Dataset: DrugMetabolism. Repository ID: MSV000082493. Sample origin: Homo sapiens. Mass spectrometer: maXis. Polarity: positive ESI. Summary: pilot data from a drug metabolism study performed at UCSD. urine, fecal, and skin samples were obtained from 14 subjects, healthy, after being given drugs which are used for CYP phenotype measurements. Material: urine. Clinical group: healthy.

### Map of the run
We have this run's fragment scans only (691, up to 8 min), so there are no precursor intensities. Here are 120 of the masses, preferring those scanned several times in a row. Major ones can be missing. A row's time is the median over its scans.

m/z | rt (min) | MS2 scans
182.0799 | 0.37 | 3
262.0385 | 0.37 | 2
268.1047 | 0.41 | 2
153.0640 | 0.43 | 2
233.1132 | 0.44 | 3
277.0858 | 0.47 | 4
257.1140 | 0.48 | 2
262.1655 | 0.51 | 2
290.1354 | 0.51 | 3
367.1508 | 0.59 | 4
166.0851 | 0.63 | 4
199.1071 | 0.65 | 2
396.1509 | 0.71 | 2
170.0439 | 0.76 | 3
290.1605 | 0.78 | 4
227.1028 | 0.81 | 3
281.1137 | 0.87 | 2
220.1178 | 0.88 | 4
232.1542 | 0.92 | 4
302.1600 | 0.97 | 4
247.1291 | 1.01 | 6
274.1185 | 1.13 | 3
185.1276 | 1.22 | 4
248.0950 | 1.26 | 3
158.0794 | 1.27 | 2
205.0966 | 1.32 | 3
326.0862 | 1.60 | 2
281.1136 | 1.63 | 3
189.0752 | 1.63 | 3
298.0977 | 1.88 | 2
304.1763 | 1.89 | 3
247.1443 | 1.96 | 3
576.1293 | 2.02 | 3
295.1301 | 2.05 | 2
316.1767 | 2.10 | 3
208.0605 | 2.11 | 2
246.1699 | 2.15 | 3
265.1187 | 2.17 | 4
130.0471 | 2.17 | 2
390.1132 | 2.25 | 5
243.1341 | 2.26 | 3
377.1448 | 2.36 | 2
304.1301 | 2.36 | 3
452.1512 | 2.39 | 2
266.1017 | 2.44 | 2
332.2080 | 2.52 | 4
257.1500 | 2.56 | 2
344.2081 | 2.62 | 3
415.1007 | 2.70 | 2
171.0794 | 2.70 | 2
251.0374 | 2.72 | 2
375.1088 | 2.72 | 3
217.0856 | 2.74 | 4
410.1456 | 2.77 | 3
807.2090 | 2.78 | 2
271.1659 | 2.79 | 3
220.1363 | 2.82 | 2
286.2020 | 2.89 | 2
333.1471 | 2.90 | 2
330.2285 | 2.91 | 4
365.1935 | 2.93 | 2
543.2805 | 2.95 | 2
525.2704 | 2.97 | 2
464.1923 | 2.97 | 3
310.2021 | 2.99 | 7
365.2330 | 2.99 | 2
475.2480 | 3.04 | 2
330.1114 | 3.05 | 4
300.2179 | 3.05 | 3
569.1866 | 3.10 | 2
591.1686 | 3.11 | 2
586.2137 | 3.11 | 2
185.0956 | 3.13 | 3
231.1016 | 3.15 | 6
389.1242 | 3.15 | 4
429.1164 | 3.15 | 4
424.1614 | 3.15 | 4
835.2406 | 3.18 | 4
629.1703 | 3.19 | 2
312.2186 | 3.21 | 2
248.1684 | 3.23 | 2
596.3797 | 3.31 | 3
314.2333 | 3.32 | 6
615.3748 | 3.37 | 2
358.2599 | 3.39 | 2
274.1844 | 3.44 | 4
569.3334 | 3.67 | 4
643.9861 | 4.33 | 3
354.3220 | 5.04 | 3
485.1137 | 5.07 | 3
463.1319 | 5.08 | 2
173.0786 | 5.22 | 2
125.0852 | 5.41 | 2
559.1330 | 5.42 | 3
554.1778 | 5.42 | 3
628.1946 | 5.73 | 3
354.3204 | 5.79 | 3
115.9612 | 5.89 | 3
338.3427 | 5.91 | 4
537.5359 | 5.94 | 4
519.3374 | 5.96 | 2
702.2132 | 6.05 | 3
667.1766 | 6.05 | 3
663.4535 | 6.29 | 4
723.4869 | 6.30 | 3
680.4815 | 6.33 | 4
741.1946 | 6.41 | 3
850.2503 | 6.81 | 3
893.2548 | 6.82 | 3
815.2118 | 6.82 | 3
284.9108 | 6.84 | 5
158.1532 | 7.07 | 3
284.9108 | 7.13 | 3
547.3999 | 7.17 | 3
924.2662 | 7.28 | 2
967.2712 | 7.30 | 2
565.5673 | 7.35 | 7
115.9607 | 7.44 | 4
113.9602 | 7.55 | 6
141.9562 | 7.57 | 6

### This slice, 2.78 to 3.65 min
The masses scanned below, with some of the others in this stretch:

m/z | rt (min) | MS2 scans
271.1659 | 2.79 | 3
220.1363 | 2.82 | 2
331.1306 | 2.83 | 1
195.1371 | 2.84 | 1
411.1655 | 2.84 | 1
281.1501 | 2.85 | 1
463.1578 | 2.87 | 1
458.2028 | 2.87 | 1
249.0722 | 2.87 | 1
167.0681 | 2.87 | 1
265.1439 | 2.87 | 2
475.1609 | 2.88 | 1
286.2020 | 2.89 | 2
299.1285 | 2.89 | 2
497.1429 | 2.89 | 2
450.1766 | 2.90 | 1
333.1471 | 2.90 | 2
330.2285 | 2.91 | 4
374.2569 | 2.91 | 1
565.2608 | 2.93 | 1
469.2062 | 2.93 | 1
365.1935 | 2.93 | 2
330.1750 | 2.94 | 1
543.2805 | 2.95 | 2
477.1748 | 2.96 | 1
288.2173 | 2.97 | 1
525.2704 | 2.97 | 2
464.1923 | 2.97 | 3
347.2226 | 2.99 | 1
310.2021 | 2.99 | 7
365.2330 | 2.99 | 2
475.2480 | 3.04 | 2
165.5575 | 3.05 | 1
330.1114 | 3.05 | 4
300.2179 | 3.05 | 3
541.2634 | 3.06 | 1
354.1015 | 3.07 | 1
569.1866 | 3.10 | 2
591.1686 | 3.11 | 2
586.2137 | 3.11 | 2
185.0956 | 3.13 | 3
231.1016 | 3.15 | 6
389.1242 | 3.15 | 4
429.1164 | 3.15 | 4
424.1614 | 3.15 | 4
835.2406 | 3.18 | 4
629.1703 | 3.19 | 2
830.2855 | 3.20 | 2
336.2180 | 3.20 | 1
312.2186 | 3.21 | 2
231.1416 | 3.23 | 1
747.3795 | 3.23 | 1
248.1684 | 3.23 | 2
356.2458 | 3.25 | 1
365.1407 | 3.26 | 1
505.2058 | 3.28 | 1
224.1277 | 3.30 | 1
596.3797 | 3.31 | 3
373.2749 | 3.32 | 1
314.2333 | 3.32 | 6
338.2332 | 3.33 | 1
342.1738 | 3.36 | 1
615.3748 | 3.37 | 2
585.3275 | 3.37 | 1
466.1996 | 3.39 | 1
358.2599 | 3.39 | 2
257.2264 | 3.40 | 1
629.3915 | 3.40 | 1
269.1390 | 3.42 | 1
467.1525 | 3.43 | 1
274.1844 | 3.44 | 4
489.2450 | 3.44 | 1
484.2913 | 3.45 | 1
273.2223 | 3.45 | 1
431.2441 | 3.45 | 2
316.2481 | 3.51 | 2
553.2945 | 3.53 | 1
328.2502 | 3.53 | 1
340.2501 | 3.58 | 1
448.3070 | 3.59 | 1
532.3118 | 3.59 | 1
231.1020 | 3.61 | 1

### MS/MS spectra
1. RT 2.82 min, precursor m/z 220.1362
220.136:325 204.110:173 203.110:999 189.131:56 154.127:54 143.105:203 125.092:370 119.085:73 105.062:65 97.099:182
Ion formula probably C10H22NO2S+. This ion alone may not settle the call.
Peak assignments: 220.136 = C10H22NO2S+ precursor | 203.110 = C10H19O2S+ | 143.105 = C8H15O2+ | 119.085 = C9H11+

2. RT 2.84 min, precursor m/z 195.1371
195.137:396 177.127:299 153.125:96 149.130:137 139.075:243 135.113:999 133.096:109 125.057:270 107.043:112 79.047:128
Composition C12H19O2+; not identified further. Some main peaks are unassigned, so the spectrum may be mixed.

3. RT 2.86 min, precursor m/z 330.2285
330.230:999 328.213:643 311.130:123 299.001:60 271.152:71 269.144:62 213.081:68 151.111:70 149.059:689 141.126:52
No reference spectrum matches. Ranked ion formulas (unconfirmed): C17H32NO5+, score 0.30. Mass differences fit C3H9N to 271.152.

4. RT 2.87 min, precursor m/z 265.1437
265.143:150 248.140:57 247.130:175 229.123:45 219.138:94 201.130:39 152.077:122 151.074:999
Level 3: C15H20O4 | [M+H]+ | Gamma-CEHC or isomer | C1(C)(CCC(=O)O)CCc2cc(O)c(C)c(C)c2O1.
Peak assignments: 265.143 = C15H21O4+ precursor | 247.130 = C15H19O3+ | 229.123 = C15H17O2+ | 151.074 = C9H11O2+

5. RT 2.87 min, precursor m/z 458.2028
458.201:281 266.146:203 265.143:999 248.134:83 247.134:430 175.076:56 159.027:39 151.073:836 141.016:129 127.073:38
C21H32NO10+; most likely C21H28O10 as [M+NH4]+. No structure assigned. Class: Organooxygen compounds.
Structure candidates for C21H28O10 [M+NH4]+, most likely first: 45% gamma-CEHC glucuronide, Cc1c(OC2OC(C(=O)O)C(O)C(O)C2O)cc2c(c1C)OC(C)(CCC(=O)O)CC2 | 55% something else
Peak assignments: 458.201 = C21H32NO10+ precursor | 265.143 = C15H21O4+ | 247.134 = C15H19O3+ | 175.076 = C11H11O2+ | 151.073 = C9H11O2+ | 141.016 = C6H5O4+

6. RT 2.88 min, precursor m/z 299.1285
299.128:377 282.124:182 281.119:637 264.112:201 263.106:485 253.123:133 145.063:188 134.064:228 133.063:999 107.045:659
[M+H]+ of C18H18O4, probably Enterolactone, O=C1OCC(Cc2cccc(O)c2)C1Cc1cccc(O)c1. Class: Furanoid lignans.
Structure candidates for C18H18O4 [M+H]+, most likely first: 86% Enterolactone, O=C1OCC(Cc2cccc(O)c2)C1Cc1cccc(O)c1 | 14% something else
Peak assignments: 299.128 = C18H19O4+ precursor | 281.119 = C18H17O3+ | 263.106 = C18H15O2+ | 253.123 = C17H17O2+ | 145.063 = C10H9O+ | 133.063 = C9H9O+

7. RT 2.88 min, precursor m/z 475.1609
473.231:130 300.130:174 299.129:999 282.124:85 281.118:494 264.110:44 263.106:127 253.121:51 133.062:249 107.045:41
C24H27O10+; most likely C24H26O10 as [M+H]+. No structure assigned. Class: Lignan glycosides.
Structure candidates for C24H26O10 [M+H]+, most likely first: 36% Enterolactone 3''-glucuronide, O=C1OCC(Cc2cccc(OC3OC(C(=O)O)C(O)C(O)C3O)c2)C1Cc1cccc(O)c1 | 32% Enterolactone 3'-glucuronide, O=C1OCC(Cc2cccc(O)c2)C1Cc1cccc(OC2OC(C(=O)O)C(O)C(O)C2O)c1 | 32% something else
Peak assignments: 299.129 = C18H19O4+ | 281.118 = C18H17O3+ | 263.106 = C18H15O2+ | 253.121 = C17H17O2+

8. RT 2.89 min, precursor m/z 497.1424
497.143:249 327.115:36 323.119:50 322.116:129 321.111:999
Comes out with scan 7, and together they fit one molecule, C24H26O10, as [M+H]+ there and [M+Na]+ here. That would make the ion C24H26NaO10+.

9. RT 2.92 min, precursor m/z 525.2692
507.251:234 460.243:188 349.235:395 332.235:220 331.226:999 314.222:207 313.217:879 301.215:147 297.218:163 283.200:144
Composition C27H41O10+; not identified further.
Peak assignments: 349.235 = C21H33O4+ | 331.226 = C21H31O3+ | 313.217 = C21H29O2+ | 301.215 = C20H29O2+ | 297.218 = C21H29O+

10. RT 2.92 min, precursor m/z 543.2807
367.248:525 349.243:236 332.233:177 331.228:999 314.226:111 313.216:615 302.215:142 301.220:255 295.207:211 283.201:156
C27H43O11+; most likely C27H42O11 as [M+H]+. No structure assigned. Class: Steroids and steroid derivatives.
Structure candidates for C27H42O11 [M+H]+, most likely first: 28% Cortolone-3-glucuronide, CC12CC(OC3OC(C(=O)O)C(O)C(O)C3O)CCC1CCC1C2C(=O)CC2(C)C1CCC2(O)C(O)CO | 15% CC12CCC(OC3OC(C(=O)O)C(O)C(O)C3O)CC1CCC1C2C(O)CC2(C)C1CCC2(O)C(=O)CO | 5% CC12CC(=O)C(OC3OC(C(=O)O)C(O)C(O)C3O)CC1CCC1C2C(O)CC2(C)C1CCC2(O)CCO | 4% CC12CCC(O)CC1CCC1C2C(O)CC2(C)C1CCC2(O)C(=O)COC1OC(C(=O)O)C(O)C(O)C1O | 48% something else
Peak assignments: 367.248 = C21H35O5+ | 331.228 = C21H31O3+ | 313.216 = C21H29O2+

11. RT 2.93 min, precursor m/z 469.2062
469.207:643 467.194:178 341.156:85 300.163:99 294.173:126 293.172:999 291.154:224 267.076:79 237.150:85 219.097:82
Ion formula probably C21H34NaO10+. This scan alone may not settle the call.
Peak assignments: 469.207 = C21H34NaO10+ precursor | 293.172 = C15H26NaO4+ | 291.154 = C15H24NaO4+ | 219.097 = C11H16NaO3+

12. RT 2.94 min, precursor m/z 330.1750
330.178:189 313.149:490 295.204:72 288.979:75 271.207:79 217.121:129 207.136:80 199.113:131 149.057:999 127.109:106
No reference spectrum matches. Ranked ion formulas (unconfirmed): C16H28NO4S+, score 0.10. Mass differences fit NH3 to 313.149.

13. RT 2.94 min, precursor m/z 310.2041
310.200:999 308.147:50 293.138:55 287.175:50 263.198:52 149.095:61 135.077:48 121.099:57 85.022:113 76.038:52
Ion formula probably C17H28NO4+. This scan alone may not settle the call.

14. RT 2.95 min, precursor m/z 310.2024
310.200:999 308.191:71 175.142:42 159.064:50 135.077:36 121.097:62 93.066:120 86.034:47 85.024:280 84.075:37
Composition C17H28NO4+; not identified further. This scan alone may not settle the call.

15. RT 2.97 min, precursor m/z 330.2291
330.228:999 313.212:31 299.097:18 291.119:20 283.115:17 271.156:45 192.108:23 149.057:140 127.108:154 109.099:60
Ion formula probably C17H32NO5+. This scan alone may not settle the call.

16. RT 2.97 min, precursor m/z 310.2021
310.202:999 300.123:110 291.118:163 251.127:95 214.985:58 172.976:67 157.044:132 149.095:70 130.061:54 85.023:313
Composition C17H28NO4+; not identified further. This scan alone may not settle the call.

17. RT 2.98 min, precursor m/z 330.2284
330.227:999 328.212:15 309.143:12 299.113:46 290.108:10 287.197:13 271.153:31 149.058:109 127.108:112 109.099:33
Composition C17H32NO5+; not identified further. This scan alone may not settle the call.

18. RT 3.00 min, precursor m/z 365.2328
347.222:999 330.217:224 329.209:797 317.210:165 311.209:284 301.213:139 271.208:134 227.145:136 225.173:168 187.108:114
Composition C21H33O5+; not identified further.
Structure candidates for C21H32O5 [M+H]+, most likely first: 10% Tetrahydrocortisone, CC12CCC(O)CC1CCC1C2C(=O)CC2(C)C1CCC2(O)C(=O)CO | 90% something else
Peak assignments: 347.222 = C21H31O4+ | 329.209 = C21H29O3+ | 317.210 = C20H29O3+ | 301.213 = C20H29O2+

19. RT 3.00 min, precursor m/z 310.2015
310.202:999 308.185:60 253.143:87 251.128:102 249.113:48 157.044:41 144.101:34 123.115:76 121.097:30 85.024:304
Ion formula probably C17H28NO4+.

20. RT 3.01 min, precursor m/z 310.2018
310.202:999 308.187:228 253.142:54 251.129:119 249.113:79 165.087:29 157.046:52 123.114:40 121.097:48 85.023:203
Composition C17H28NO4+; not identified further.

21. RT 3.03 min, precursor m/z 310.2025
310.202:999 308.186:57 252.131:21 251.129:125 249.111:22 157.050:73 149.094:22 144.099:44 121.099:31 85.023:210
Composition C17H28NO4+; not identified further.

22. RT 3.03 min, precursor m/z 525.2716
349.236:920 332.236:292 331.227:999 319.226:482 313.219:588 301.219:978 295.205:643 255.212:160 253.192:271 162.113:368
C27H41O10+; most likely C27H40O10 as [M+H]+. No structure assigned.
Structure candidates, most likely first: 12% CC12CCC(=O)CC1CCC1C2CCC2(C)C1CCC2(O)C(=O)COC1OC(C(=O)O)C(O)C(O)C1O as [M+H]+ (in silico) | 10% CC12CC(=O)C3C(CCC4CC(OC5OC(C(=O)O)C(O)C(O)C5O)CCC43C)C1CCC2C(=O)CO as [M+H]+ | 8% CC12CC(=O)C3C(CCC4CC(O)CCC43C)C1CCC2C(=O)COC1OC(C(=O)O)C(O)C(O)C1O as [M+H]+ | 4% Cortolone-3-glucuronide, CC12CC(OC3OC(C(=O)O)C(O)C(O)C3O)CCC1CCC1C2C(=O)CC2(C)C1CCC2(O)C(O)CO as [M+H-H2O]+ | 66% something else
Peak assignments: 349.236 = C21H33O4+ | 331.227 = C21H31O3+ | 319.226 = C20H31O3+ | 295.205 = C21H27O+ | 255.212 = C19H27+ | 253.192 = C19H25+

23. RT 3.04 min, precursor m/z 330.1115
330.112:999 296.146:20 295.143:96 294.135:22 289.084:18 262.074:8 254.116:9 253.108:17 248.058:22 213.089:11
Ion formula probably C16H17ClN5O+.
Peak assignments: 330.112 = C16H17ClN5O+ precursor | 294.135 = C16H16N5O+ | 289.084 = C14H14ClN4O+ | 262.074 = C13H13ClN3O+ | 253.108 = C14H13N4O+ | 248.058 = C12H11ClN3O+

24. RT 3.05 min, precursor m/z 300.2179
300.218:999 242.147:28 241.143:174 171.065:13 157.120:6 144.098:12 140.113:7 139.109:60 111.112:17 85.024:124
Ion formula probably C16H30NO4+. This scan alone may not settle the call.

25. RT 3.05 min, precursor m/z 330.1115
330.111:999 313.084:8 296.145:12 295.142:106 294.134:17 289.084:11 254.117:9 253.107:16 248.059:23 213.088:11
Ion formula probably C16H17ClN5O+.
Peak assignments: 330.111 = C16H17ClN5O+ precursor | 313.084 = C16H14ClN4O+ | 294.134 = C16H16N5O+ | 289.084 = C14H14ClN4O+ | 253.107 = C14H13N4O+ | 248.059 = C12H11ClN3O+

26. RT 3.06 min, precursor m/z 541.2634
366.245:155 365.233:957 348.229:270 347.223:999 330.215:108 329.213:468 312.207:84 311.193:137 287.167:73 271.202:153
C27H41O11+; most likely C27H40O11 as [M+H]+. No structure assigned.
Structure candidates for C27H40O11 [M+H]+, most likely first: 39% CC12CCC(OC3OC(C(=O)O)C(O)C(O)C3O)CC1CCC1C2C(=O)CC2(C)C1CCC2(O)C(=O)CO | 25% CC12CCC(O)CC1CCC1C2C(=O)CC2(C)C1CCC2(O)C(=O)COC1OC(C(=O)O)C(O)C(O)C1O | 36% something else
Peak assignments: 365.233 = C21H33O5+ | 347.223 = C21H31O4+ | 329.213 = C21H29O3+ | 271.202 = C19H27O+

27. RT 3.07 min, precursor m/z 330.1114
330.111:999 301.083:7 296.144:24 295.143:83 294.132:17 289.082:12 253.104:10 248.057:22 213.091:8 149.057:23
Ion formula probably C16H17ClN5O+.
Peak assignments: 330.111 = C16H17ClN5O+ precursor | 301.083 = C15H14ClN4O+ | 294.132 = C16H16N5O+ | 289.082 = C14H14ClN4O+ | 248.057 = C12H11ClN3O+ | 149.057 = C4H10ClN4+

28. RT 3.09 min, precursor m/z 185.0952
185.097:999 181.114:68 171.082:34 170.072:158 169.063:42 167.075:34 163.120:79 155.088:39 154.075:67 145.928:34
Ion formula probably C13H13O+. May be an in-source fragment.

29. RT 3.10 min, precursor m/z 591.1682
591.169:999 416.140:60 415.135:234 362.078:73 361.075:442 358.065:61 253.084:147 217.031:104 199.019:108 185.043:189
C26H32NaO14+; most likely C26H32O14 as [M+Na]+. No structure assigned.
Peak assignments: 591.169 = C26H32NaO14+ precursor | 415.135 = C20H24NaO8+ | 199.019 = C6H8NaO6+

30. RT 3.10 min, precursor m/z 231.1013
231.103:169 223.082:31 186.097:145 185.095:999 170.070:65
C14H15O3+; most likely C14H14O3 as [M+H]+. No structure assigned. This scan alone may not settle the call.
Peak assignments: 231.103 = C14H15O3+ precursor | 185.095 = C13H13O+

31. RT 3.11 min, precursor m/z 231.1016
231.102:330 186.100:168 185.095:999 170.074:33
C14H15O3+; most likely C14H14O3 as [M+H]+. No structure assigned. Class: Naphthalenes. This scan alone may not settle the call.
Peak assignments: 231.102 = C14H15O3+ precursor | 185.095 = C13H13O+

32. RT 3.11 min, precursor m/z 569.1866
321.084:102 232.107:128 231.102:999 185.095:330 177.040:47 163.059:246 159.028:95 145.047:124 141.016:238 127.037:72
Comes out with scan 29, and the two masses fit one molecule, C26H32O14, as [M+Na]+ there and [M+H]+ here. That would make the ion C26H33O14+.
Peak assignments: 231.102 = C14H15O3+ | 185.095 = C13H13O+ | 177.040 = C6H9O6+ | 163.059 = C6H11O5+ | 159.028 = C6H7O5+ | 145.047 = C6H9O4+ | 141.016 = C6H5O4+ | 127.037 = C6H7O3+

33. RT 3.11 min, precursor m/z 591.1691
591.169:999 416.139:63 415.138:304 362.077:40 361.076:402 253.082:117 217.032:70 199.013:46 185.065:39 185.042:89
Ion formula probably C26H32NaO14+.
Peak assignments: 591.169 = C26H32NaO14+ precursor | 253.082 = C14H14NaO3+ | 185.065 = C5H13O7+

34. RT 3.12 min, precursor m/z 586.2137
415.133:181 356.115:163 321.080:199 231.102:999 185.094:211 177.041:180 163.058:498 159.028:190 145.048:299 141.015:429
Elutes with scan 29, and together they fit one molecule, C26H32O14, as [M+Na]+ there and [M+NH4]+ here. So this ion is probably C26H36NO14+.
Peak assignments: 356.115 = C12H22NO11+ | 321.080 = C12H17O10+ | 231.102 = C14H15O3+ | 185.094 = C13H13O+ | 163.058 = C6H11O5+ | 159.028 = C6H7O5+ | 145.048 = C6H9O4+

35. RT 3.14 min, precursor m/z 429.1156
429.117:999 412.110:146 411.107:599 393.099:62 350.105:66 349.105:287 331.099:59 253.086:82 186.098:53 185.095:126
Ion formula probably C20H22NaO9+.
Peak assignments: 429.117 = C20H22NaO9+ precursor | 411.107 = C20H20NaO8+ | 349.105 = C19H18NaO5+ | 253.086 = C16H13O3+

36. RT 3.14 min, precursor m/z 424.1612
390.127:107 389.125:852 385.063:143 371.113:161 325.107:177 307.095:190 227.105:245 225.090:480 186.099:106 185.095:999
C20H26NO9+; most likely C20H22O9 as [M+NH4]+. No structure assigned.
Structure candidates for C20H22O9 [M+NH4]+, most likely first: 55% Naproxen Glucuronide, COc1ccc2cc(C(C)C(=O)OC3OC(C(=O)O)C(O)C(O)C3O)ccc2c1 | 4% COc1ccc2cc(C(C)C(=O)OC3C(C(=O)O)OC(O)C(O)C3O)ccc2c1 | 41% something else
Peak assignments: 389.125 = C20H21O8+ | 371.113 = C20H19O7+ | 325.107 = C19H17O5+ | 307.095 = C19H15O4+ | 227.105 = C15H15O2+ | 225.090 = C15H13O2+ | 185.095 = C13H13O+

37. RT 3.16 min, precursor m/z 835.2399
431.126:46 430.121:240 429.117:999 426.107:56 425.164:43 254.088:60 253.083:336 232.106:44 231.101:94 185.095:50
Appears at about the same time as scan 36, and the two masses fit one molecule, C20H22O9, as [M+NH4]+ there and [2M+Na]+ here. The ion is then C40H44NaO18+.
Peak assignments: 231.101 = C14H15O3+

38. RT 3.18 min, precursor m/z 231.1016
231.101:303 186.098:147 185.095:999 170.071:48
Composition C14H15O3+; not identified further. Class: Naphthalenes.
Peak assignments: 231.101 = C14H15O3+ precursor | 185.095 = C13H13O+

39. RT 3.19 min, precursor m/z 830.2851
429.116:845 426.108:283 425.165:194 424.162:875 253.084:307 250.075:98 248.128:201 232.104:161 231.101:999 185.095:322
Comes out with scan 36, and together they fit one molecule, C20H22O9, as [M+NH4]+ there and [2M+NH4]+ here. The ion is then C40H48NO18+.
Peak assignments: 429.116 = C22H21O9+ | 253.084 = C16H13O3+ | 248.128 = C14H18NO3+ | 231.101 = C14H15O3+ | 185.095 = C13H13O+

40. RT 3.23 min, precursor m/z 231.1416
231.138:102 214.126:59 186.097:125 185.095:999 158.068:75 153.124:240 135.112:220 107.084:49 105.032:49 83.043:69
Composition C12H23O2S+; not identified further. This scan alone may not settle the call. Some main peaks are unassigned, so the spectrum may be mixed.

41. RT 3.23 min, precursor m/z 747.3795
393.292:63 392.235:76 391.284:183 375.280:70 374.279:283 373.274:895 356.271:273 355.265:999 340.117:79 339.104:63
C36H59O16+; most likely C36H58O16 as [M+H]+. No structure assigned. Class: Steroids and steroid derivatives.
Structure candidates for C36H58O16 [M+H]+, most likely first: 9% CC(CCC(=O)O)C1CCC2C3C(O)CC4CC(OC5OC(C(=O)O)C(OC6OC(CO)C(O)C(O)C6O)C(O)C5O)CCC4(C)C3CC(O)C12C (in silico) | 7% CC(CCC(=O)O)C1CCC2C3C(O)CC4CC(OC5OC(C(=O)O)C(O)C(OC6OC(CO)C(O)C(O)C6O)C5O)CCC4(C)C3CC(O)C12C (in silico) | 84% something else
Peak assignments: 391.284 = C24H39O4+ | 373.274 = C24H37O3+ | 355.265 = C24H35O2+

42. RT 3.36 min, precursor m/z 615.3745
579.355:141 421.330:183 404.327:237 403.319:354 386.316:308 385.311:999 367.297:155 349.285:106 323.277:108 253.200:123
C32H55O11+; most likely C32H54O11 as [M+H]+. No structure assigned. Class: Steroids and steroid derivatives.
Peak assignments: 579.355 = C32H51O9+ | 421.330 = C26H45O4+ | 403.319 = C26H43O3+ | 385.311 = C26H41O2+

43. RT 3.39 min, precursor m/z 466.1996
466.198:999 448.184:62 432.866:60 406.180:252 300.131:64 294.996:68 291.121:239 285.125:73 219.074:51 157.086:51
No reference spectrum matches. Ranked ion formulas (unconfirmed): C23H33NO7P+, score 0.11. Mass differences fit C2H4O2 to 406.180.

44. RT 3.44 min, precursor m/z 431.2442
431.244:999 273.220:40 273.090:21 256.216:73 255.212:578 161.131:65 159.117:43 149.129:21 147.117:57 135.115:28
Composition C25H35O6+; not identified further. Class: Steroids and steroid derivatives.
Peak assignments: 431.244 = C25H35O6+ precursor | 273.220 = C19H29O+ | 255.212 = C19H27+ | 161.131 = C12H17+ | 159.117 = C12H15+ | 147.117 = C11H15+ | 135.115 = C10H15+

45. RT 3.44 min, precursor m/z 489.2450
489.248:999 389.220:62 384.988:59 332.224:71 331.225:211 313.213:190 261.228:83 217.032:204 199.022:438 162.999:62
[M+Na]+ of C25H38O8; a weak lead is Androsterone glucuronide, CC12CCC3C(CCC4CC(OC5OC(C(=O)O)C(O)C(O)C5O)CCC43C)C1CCC2=O or something close to it.
Peak assignments: 489.248 = C25H38NaO8+ precursor | 313.213 = C19H30NaO2+ | 162.999 = C6H4NaO4+

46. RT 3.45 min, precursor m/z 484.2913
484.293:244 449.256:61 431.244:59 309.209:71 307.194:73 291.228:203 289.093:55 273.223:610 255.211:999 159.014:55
Appears at about the same time as scan 45, and together they fit one molecule, C25H38O8, as [M+Na]+ there and [M+NH4]+ here. That would make the ion C25H42NO8+.
Peak assignments: 484.293 = C25H42NO8+ precursor | 449.256 = C25H37O7+ | 431.244 = C25H35O6+ | 291.228 = C19H31O2+ | 289.093 = C12H17O8+ | 255.211 = C19H27+

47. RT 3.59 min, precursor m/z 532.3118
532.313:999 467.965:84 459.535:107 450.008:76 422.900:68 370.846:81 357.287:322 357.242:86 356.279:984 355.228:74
Ion formula probably C26H46NO10+. This ion alone may not settle the call.
Peak assignments: 532.313 = C26H46NO10+ precursor | 357.242 = C23H33O3+ | 356.279 = C20H38NO4+

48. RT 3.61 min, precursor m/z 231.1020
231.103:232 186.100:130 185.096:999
C14H15O3+; most likely C14H14O3 as [M+H]+. No structure assigned. Class: Naphthalenes.
Peak assignments: 231.103 = C14H15O3+ precursor | 185.096 = C13H13O+

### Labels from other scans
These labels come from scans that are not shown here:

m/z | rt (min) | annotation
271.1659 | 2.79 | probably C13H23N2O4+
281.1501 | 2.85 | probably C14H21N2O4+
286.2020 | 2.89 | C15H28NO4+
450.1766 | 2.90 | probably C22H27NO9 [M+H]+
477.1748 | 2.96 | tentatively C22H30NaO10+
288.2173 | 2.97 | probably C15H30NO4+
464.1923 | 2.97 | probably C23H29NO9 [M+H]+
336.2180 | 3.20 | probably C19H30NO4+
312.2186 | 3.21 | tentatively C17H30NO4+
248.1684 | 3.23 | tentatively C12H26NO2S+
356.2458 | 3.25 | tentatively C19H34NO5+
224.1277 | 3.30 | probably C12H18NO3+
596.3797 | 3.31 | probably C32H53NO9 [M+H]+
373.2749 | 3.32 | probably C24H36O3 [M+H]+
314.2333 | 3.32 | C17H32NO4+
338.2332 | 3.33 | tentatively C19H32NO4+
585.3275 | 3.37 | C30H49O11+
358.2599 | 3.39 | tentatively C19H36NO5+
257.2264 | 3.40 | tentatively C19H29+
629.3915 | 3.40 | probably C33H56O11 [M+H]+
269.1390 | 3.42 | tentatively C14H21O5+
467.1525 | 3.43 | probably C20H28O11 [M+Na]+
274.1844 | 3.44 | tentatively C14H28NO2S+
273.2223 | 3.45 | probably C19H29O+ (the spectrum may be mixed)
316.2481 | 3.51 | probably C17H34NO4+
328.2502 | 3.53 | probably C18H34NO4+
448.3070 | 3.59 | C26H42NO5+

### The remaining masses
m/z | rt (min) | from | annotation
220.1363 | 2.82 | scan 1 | tentatively C10H22NO2S+
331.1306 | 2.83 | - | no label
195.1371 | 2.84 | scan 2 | probably C12H19O2+ (the spectrum may be mixed)
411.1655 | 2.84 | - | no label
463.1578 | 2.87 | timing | probably [M+Na]+ of the molecule that gives 458.2028 (C21H28O10)
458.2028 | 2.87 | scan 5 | probably C21H28O10 [M+NH4]+
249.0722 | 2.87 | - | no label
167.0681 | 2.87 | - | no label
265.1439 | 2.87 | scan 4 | tentatively Gamma-CEHC or an isomer, C15H20O4 [M+H]+
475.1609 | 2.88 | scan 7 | probably C24H26O10 [M+H]+
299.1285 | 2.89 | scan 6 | likely Enterolactone, C18H18O4 [M+H]+
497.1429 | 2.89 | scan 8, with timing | probably [M+Na]+ of the molecule that gives 475.1609 (C24H26O10)
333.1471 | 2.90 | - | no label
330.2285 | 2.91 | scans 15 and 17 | tentatively C17H32NO5+
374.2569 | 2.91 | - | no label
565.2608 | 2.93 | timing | probably [M+Na]+ of the molecule that gives 543.2805 (C27H42O11)
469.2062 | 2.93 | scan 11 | tentatively C21H34NaO10+
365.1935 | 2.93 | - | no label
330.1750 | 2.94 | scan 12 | no label
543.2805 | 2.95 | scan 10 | probably C27H42O11 [M+H]+
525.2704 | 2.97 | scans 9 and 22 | probably C27H40O10 [M+H]+
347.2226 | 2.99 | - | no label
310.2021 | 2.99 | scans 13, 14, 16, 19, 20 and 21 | tentatively C17H28NO4+
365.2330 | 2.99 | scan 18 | C21H33O5+
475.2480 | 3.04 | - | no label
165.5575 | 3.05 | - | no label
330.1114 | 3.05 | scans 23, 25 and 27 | tentatively C16H17ClN5O+
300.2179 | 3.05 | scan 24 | tentatively C16H30NO4+
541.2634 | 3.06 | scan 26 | probably C27H40O11 [M+H]+
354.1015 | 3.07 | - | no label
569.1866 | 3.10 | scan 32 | probably C26H32O14 [M+H]+
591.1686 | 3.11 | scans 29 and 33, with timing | probably [M+Na]+ of the molecule that gives 569.1866 (C26H32O14)
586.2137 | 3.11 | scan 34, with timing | probably [M+NH4]+ of the molecule that gives 569.1866 (C26H32O14)
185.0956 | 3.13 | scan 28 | tentatively C13H13O+
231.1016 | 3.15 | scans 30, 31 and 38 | probably C14H14O3 [M+H]+
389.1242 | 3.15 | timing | probably [M+H-H2O]+ of the molecule that gives 424.1614 (C20H22O9)
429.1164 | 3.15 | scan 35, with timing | probably [M+Na]+ of the molecule that gives 424.1614 (C20H22O9)
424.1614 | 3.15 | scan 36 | probably C20H22O9 [M+NH4]+
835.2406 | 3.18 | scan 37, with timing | probably [2M+Na]+ of the molecule that gives 424.1614 (C20H22O9)
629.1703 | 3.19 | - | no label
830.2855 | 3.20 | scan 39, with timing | probably [2M+NH4]+ of the molecule that gives 424.1614 (C20H22O9)
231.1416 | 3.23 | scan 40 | probably C12H23O2S+ (the spectrum may be mixed)
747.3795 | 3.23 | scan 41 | probably C36H58O16 [M+H]+
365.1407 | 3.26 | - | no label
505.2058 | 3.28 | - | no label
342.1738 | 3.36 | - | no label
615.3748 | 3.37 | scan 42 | probably C32H54O11 [M+H]+
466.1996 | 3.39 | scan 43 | no label
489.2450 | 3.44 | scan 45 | tentatively Androsterone glucuronide or an isomer, C25H38O8 [M+Na]+
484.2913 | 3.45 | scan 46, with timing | probably [M+NH4]+ of the molecule that gives 489.2450 (tentatively Androsterone glucuronide or an isomer)
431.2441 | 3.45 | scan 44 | C25H35O6+
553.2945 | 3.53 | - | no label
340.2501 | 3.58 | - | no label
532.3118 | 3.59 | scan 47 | tentatively C26H46NO10+
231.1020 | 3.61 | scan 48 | probably C14H14O3 [M+H]+

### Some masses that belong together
- At 2.87 min, 2 masses probably come from one molecule, C21H28O10: 458.2028 [M+NH4]+ and 463.1578 [M+Na]+.
- At 2.88 min, 2 masses probably come from one molecule, C24H26O10: 475.1609 [M+H]+ and 497.1429 [M+Na]+.
- At 2.95 min, 2 masses probably come from one molecule, C27H42O11: 543.2805 [M+H]+ and 565.2608 [M+Na]+.
- At 3.10 min, 3 masses probably come from one molecule, C26H32O14: 569.1866 [M+H]+, 591.1686 [M+Na]+ and 586.2137 [M+NH4]+.
- At 3.15 min, 5 masses probably come from one molecule, C20H22O9: 424.1614 [M+NH4]+, 429.1164 [M+Na]+, 389.1242 [M+H-H2O]+, 835.2406 [2M+Na]+ and 830.2855 [2M+NH4]+.
- At 3.44 min, 2 masses probably come from one molecule, tentatively Androsterone glucuronide or an isomer (C25H38O8): 489.2450 [M+Na]+ and 484.2913 [M+NH4]+.